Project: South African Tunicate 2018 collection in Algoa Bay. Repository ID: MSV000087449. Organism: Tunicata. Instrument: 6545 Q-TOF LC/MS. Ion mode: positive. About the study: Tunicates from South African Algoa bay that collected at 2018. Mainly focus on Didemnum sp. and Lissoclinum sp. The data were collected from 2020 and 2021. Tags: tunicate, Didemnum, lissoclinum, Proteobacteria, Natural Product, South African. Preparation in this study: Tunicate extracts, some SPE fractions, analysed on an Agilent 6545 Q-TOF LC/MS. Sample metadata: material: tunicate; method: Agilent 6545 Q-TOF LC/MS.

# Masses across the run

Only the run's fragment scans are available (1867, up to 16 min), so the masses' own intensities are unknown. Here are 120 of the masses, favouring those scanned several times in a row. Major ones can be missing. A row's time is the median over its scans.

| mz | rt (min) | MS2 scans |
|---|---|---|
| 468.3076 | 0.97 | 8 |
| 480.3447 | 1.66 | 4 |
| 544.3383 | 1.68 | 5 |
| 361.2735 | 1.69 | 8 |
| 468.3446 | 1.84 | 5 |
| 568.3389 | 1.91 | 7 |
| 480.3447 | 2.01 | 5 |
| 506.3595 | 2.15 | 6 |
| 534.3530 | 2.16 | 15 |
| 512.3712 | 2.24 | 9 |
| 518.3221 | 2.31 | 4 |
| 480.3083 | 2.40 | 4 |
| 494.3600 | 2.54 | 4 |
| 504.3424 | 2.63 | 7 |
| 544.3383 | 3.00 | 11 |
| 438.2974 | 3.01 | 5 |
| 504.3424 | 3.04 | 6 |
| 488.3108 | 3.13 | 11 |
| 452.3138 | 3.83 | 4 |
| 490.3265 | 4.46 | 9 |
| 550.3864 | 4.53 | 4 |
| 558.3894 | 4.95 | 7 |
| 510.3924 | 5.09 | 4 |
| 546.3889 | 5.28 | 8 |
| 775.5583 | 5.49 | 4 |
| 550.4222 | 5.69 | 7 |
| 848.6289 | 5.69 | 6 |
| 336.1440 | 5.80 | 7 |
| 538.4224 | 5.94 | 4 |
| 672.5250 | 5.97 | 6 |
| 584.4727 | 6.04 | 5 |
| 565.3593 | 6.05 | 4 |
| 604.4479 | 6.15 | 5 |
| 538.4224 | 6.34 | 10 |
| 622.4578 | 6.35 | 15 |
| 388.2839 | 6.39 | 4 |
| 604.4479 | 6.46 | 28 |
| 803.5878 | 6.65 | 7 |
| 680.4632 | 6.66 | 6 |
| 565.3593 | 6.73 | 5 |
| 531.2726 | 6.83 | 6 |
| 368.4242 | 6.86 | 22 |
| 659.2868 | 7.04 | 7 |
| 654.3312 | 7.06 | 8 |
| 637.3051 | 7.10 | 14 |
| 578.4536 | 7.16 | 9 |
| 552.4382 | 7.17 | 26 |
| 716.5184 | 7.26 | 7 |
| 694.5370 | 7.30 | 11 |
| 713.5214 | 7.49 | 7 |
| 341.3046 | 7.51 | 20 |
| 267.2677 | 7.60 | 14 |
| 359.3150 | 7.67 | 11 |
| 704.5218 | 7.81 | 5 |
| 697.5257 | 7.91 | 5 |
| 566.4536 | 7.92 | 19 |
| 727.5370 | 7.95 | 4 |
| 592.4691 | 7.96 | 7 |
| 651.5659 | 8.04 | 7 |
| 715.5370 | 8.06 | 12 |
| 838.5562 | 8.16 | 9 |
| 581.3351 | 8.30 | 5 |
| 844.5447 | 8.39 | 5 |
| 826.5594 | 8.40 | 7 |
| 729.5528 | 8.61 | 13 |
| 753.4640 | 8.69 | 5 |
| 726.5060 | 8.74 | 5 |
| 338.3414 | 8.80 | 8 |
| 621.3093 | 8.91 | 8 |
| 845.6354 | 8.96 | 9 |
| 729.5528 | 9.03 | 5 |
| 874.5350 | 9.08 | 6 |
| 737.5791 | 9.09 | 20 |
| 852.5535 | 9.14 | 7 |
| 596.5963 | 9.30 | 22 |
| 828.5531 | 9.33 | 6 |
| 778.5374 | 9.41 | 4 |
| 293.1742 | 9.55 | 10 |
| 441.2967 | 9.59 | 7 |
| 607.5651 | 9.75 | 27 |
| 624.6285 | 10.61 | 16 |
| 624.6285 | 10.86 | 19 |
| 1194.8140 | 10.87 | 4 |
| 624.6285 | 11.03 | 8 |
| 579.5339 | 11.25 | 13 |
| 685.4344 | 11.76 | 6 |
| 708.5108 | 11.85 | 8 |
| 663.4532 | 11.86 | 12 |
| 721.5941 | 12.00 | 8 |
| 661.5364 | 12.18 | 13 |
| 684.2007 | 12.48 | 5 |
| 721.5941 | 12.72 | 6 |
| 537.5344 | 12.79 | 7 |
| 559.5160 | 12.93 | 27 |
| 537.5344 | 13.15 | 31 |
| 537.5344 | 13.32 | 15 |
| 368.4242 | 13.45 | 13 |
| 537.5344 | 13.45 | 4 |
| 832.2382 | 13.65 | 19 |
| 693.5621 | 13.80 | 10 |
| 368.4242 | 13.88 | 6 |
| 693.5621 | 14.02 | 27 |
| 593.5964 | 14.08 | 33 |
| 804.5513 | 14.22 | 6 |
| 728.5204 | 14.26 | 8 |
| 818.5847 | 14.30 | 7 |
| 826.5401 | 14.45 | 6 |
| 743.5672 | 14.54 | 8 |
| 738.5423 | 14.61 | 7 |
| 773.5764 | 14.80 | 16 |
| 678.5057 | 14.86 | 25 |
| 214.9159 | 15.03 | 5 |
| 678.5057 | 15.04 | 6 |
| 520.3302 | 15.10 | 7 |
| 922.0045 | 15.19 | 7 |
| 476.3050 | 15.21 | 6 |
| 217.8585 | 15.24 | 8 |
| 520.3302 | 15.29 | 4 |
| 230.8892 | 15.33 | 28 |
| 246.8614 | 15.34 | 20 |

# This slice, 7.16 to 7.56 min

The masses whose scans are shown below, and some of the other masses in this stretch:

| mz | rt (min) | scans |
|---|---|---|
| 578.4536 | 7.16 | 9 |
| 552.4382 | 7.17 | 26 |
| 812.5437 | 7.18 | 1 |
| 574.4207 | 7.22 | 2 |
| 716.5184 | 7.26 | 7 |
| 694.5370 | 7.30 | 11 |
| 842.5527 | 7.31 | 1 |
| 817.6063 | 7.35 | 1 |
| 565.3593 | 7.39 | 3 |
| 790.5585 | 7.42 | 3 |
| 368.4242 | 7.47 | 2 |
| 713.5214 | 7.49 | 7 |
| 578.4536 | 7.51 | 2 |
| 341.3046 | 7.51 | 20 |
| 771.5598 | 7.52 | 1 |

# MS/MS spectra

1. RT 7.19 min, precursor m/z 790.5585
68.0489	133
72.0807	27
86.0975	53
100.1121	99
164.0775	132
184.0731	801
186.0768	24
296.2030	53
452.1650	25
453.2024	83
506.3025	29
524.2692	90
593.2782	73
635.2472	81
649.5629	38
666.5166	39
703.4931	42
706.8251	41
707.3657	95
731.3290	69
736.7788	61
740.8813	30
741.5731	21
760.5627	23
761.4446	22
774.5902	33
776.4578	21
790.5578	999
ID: Probably PC 34:2;O2, C42H80NO10P, as [M+H]+. (p = 0.75).
Peak assignments: 790.5578 precursor; 100.1121 C6H14N+; 68.0489 C4H6N+

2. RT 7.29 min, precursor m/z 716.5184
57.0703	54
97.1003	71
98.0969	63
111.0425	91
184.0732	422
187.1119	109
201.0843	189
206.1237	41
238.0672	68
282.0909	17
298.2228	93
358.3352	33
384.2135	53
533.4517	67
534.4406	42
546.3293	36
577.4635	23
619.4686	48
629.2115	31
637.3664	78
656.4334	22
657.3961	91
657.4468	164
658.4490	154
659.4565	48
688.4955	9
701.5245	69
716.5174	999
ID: Fragments with one fitting formula: 98.0969 C6H12N+, 97.1003 C7H13+, 57.0703 C4H9+.

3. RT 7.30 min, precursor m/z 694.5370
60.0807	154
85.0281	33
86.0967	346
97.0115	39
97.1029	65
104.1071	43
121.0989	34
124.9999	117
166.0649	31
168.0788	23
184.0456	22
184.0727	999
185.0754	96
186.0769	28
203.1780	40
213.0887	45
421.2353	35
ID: Fragments with one fitting formula: 86.0967 C5H12N+, 60.0807 C3H10N+.

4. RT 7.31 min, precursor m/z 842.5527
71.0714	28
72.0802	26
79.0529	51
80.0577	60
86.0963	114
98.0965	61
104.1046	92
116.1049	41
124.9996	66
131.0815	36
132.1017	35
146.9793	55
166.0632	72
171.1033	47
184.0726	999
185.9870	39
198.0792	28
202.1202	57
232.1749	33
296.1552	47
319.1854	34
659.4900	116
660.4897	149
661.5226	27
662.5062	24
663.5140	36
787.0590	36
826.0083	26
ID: Ion formula probably C45H81NO11P+. (p = 0.83). Class: Glycerophospholipids.
Peak assignments: 166.0632 C5H13NO3P+; 124.9996 C2H6O4P+; 98.0965 C6H12N+; 86.0963 C5H12N+

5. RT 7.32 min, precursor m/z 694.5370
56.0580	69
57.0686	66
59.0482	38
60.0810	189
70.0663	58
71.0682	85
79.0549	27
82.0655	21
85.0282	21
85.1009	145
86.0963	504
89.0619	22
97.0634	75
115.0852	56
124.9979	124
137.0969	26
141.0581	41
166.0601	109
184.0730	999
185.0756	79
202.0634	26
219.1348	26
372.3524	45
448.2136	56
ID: Fragments with one fitting formula: 86.0963 C5H12N+, 85.1009 C6H13+, 60.0810 C3H10N+.

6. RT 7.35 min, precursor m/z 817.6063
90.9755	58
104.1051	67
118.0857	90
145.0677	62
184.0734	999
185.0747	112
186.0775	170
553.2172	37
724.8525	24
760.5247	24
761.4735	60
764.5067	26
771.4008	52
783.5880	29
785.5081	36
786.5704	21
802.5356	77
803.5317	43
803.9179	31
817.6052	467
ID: Ion formula probably C44H86N2O9P+. (p = 0.58).
Peak assignments: 817.6052 precursor; 118.0857 C5H12NO2+

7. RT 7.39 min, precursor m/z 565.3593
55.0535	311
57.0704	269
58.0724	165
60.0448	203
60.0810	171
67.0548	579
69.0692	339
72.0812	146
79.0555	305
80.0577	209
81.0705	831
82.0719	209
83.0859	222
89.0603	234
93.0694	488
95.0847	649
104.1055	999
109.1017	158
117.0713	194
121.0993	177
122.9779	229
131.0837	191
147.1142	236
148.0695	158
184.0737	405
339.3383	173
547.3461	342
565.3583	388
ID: Mass differences fit H2O to 547.3461. Fragments with one fitting formula: 109.1017 C8H13+, 95.0847 C7H11+, 93.0694 C7H9+, 89.0603 C4H9O2+, 83.0859 C6H11+, 81.0705 C6H9+, 72.0812 C4H10N+, 69.0692 C5H9+, 67.0548 C5H7+, 60.0810 C3H10N+, 60.0448 C2H6NO+, 57.0704 C4H9+, 55.0535 C4H7+. Commonly read as 89.0603 (polyethylene glycol unit), though other structures fit.

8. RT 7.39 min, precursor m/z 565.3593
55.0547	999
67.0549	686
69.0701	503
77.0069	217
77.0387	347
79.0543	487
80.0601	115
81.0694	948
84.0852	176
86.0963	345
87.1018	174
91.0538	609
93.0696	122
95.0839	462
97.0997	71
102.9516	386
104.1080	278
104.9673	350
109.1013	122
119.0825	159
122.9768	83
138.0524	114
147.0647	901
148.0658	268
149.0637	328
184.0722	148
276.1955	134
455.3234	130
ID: Fragments with one fitting formula: 109.1013 C8H13+, 93.0696 C7H9+, 91.0538 C7H7+, 86.0963 C5H12N+, 81.0694 C6H9+, 79.0543 C6H7+, 77.0387 C6H5+, 69.0701 C5H9+, 67.0549 C5H7+, 55.0547 C4H7+. Commonly read as 91.0538 (benzyl or tropylium), though other structures fit.

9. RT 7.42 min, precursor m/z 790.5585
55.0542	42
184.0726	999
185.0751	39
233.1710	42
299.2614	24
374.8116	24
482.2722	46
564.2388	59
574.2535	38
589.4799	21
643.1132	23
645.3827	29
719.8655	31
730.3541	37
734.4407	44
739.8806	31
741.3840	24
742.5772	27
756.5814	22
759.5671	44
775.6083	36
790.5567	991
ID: Likely formula C42H80NO10P ([M+H]+, ion C42H81NO10P+). (p = 0.80).
Peak assignments: 790.5567 precursor; 55.0542 C4H7+

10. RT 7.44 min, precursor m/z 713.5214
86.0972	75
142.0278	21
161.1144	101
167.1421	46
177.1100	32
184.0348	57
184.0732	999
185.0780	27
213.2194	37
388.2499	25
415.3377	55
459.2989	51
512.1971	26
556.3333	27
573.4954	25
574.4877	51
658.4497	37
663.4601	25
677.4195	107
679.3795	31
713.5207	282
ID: Ion formula probably C39H74N2O7P+. (p = 0.70).
Peak assignments: 713.5207 precursor; 459.2989 C23H44N2O5P+; 167.1421 C11H19O+; 86.0972 C5H12N+

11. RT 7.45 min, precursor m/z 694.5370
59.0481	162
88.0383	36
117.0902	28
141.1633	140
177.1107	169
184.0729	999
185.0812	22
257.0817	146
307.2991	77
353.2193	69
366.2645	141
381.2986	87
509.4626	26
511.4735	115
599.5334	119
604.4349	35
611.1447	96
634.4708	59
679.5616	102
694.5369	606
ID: Fragments with one fitting formula: 141.1633 C10H21+, 59.0481 C3H7O+.

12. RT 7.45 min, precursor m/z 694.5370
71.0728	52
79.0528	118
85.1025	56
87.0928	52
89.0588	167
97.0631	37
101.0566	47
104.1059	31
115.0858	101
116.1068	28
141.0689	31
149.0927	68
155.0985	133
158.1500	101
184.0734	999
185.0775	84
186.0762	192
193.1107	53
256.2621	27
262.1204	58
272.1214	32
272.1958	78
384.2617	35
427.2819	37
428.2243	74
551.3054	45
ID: Ion formula probably C37H77NO8P+. (p = 0.61).
Peak assignments: 262.1204 C11H21NO4P+

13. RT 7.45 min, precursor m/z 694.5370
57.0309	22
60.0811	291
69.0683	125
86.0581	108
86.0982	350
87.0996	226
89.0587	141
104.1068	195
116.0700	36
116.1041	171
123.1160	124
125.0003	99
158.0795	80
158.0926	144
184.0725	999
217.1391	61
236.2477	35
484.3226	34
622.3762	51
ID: Fragments with one fitting formula: 123.1160 C9H15+, 104.1068 C5H14NO+, 89.0587 C4H9O2+, 60.0811 C3H10N+. Commonly read as 104.1068 (choline), though other structures fit.

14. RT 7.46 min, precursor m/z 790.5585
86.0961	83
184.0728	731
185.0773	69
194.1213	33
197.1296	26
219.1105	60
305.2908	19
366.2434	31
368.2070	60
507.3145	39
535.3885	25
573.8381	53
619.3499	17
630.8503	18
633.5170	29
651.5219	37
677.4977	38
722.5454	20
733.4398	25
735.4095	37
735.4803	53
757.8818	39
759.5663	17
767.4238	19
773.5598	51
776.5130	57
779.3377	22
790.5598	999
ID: Probably PC 34:2;O2, C42H80NO10P, as [M+H]+. (p = 0.75).
Peak assignments: 790.5598 precursor; 368.2070 C19H30NO6+; 366.2434 C24H32NO2+; 86.0961 C5H12N+

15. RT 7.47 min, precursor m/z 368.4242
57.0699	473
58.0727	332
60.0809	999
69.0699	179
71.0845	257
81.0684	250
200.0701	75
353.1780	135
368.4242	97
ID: Likely formula C25H54N ([M]+, ion C25H54N+). (p = 0.87).
Structure candidates for C25H54N [M]+, most likely first: 59% docosyl(trimethyl)azanium, CCCCCCCCCCCCCCCCCCCCCC[N+](C)(C)C; 41% none of these
Peak assignments: 368.4242 precursor; 71.0845 C5H11+; 69.0699 C5H9+; 60.0809 C3H10N+; 57.0699 C4H9+

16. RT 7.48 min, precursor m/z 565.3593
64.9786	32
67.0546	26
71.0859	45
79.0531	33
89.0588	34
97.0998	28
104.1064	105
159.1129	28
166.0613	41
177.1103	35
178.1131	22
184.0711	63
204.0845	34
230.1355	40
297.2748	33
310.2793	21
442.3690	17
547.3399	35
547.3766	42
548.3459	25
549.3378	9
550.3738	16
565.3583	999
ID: Fragments with one fitting formula: 104.1064 C5H14NO+, 89.0588 C4H9O2+, 71.0859 C5H11+, 67.0546 C5H7+. Commonly read as 104.1064 (choline), 89.0588 (polyethylene glycol unit), though other structures fit.

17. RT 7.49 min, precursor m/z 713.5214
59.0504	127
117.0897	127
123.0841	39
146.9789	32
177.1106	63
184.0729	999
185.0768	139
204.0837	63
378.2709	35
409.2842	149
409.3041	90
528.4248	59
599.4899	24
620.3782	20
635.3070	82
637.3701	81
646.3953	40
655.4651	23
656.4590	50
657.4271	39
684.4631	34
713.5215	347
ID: Ion formula probably C39H74N2O7P+. This scan alone may not settle the call. (p = 0.73).
Peak assignments: 713.5215 precursor; 409.3041 C23H41N2O4+; 409.2842 C24H42O3P+

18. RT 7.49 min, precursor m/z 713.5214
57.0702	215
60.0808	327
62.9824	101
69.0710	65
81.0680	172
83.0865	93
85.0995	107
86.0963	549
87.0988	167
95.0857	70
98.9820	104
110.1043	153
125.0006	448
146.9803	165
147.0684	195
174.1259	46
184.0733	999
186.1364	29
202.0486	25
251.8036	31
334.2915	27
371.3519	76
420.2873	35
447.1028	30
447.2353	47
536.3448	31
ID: Ion formula probably C39H74N2O7P+. This scan alone may not settle the call. (p = 0.73).
Peak assignments: 371.3519 C23H47O3+; 95.0857 C7H11+; 86.0963 C5H12N+; 60.0808 C3H10N+; 57.0702 C4H9+

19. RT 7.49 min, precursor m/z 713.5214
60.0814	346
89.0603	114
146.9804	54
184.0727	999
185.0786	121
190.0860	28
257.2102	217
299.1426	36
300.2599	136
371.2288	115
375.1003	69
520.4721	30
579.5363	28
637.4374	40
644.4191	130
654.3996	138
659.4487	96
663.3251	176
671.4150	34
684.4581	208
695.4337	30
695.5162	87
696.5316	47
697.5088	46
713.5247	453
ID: Ion formula probably C39H74N2O7P+. This scan alone may not settle the call. (p = 0.73).
Peak assignments: 713.5247 precursor; 371.2288 C15H36N2O6P+; 257.2102 C15H29O3+; 60.0814 C3H10N+

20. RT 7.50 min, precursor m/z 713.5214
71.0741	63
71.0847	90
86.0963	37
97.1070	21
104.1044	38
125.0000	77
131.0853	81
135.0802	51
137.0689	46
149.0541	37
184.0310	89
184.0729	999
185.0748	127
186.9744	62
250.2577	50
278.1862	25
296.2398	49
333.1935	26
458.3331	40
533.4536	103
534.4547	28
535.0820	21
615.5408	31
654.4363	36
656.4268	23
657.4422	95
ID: Likely formula C39H73N2O7P ([M+H]+, ion C39H74N2O7P+). (p = 0.75).
Peak assignments: 135.0802 C9H11O+; 131.0853 C10H11+; 125.0000 C2H6O4P+; 71.0847 C5H11+

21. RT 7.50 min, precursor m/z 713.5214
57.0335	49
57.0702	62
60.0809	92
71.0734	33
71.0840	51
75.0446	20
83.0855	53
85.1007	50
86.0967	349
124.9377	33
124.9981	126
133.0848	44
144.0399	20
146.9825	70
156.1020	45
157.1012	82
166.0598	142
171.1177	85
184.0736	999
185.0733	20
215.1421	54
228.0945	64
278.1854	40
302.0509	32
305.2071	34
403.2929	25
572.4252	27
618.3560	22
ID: Ion formula probably C39H74N2O7P+. This scan alone may not settle the call. (p = 0.73).
Peak assignments: 215.1421 C15H19O+; 157.1012 C12H13+; 156.1020 C8H14NO2+; 124.9981 C4HN2O3+; 86.0967 C5H12N+; 85.1007 C6H13+; 83.0855 C6H11+; 60.0809 C3H10N+; 57.0702 C4H9+; 57.0335 C3H5O+

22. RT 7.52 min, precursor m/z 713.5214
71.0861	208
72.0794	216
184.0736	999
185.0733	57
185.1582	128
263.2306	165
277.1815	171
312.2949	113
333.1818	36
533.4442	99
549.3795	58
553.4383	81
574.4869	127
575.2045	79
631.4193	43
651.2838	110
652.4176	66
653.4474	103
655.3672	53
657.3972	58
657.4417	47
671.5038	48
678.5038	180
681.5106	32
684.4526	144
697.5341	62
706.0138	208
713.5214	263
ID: Ion formula probably C39H74N2O7P+. This scan alone may not settle the call. (p = 0.73).
Peak assignments: 713.5214 precursor; 553.4383 C33H62O4P+; 71.0861 C5H11+

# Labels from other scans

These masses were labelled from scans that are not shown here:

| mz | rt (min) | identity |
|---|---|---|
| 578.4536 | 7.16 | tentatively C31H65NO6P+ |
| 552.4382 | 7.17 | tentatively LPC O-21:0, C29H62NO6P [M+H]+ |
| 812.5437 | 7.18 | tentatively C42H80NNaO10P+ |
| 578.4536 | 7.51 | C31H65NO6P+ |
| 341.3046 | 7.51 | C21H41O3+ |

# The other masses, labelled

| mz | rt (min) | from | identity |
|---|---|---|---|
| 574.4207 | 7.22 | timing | probably [M+Na]+ of the molecule that gives 552.4382 (tentatively LPC O-21:0) |
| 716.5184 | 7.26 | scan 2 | no label |
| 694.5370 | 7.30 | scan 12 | tentatively C37H77NO8P+ |
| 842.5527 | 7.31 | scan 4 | tentatively C45H81NO11P+ |
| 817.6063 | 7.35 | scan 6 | tentatively C44H86N2O9P+ |
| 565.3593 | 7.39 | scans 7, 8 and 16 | no label |
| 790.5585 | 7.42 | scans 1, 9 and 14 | likely PC 34:2;O2, C42H80NO10P [M+H]+ |
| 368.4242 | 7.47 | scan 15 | probably C25H54N [M]+ |
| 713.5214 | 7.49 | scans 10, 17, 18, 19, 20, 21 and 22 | probably C39H73N2O7P [M+H]+ |
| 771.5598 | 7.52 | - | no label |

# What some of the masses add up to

- At 7.17 min, 2 masses probably come from one molecule, tentatively LPC O-21:0 (C29H62NO6P): 552.4382 [M+H]+ and 574.4207 [M+Na]+.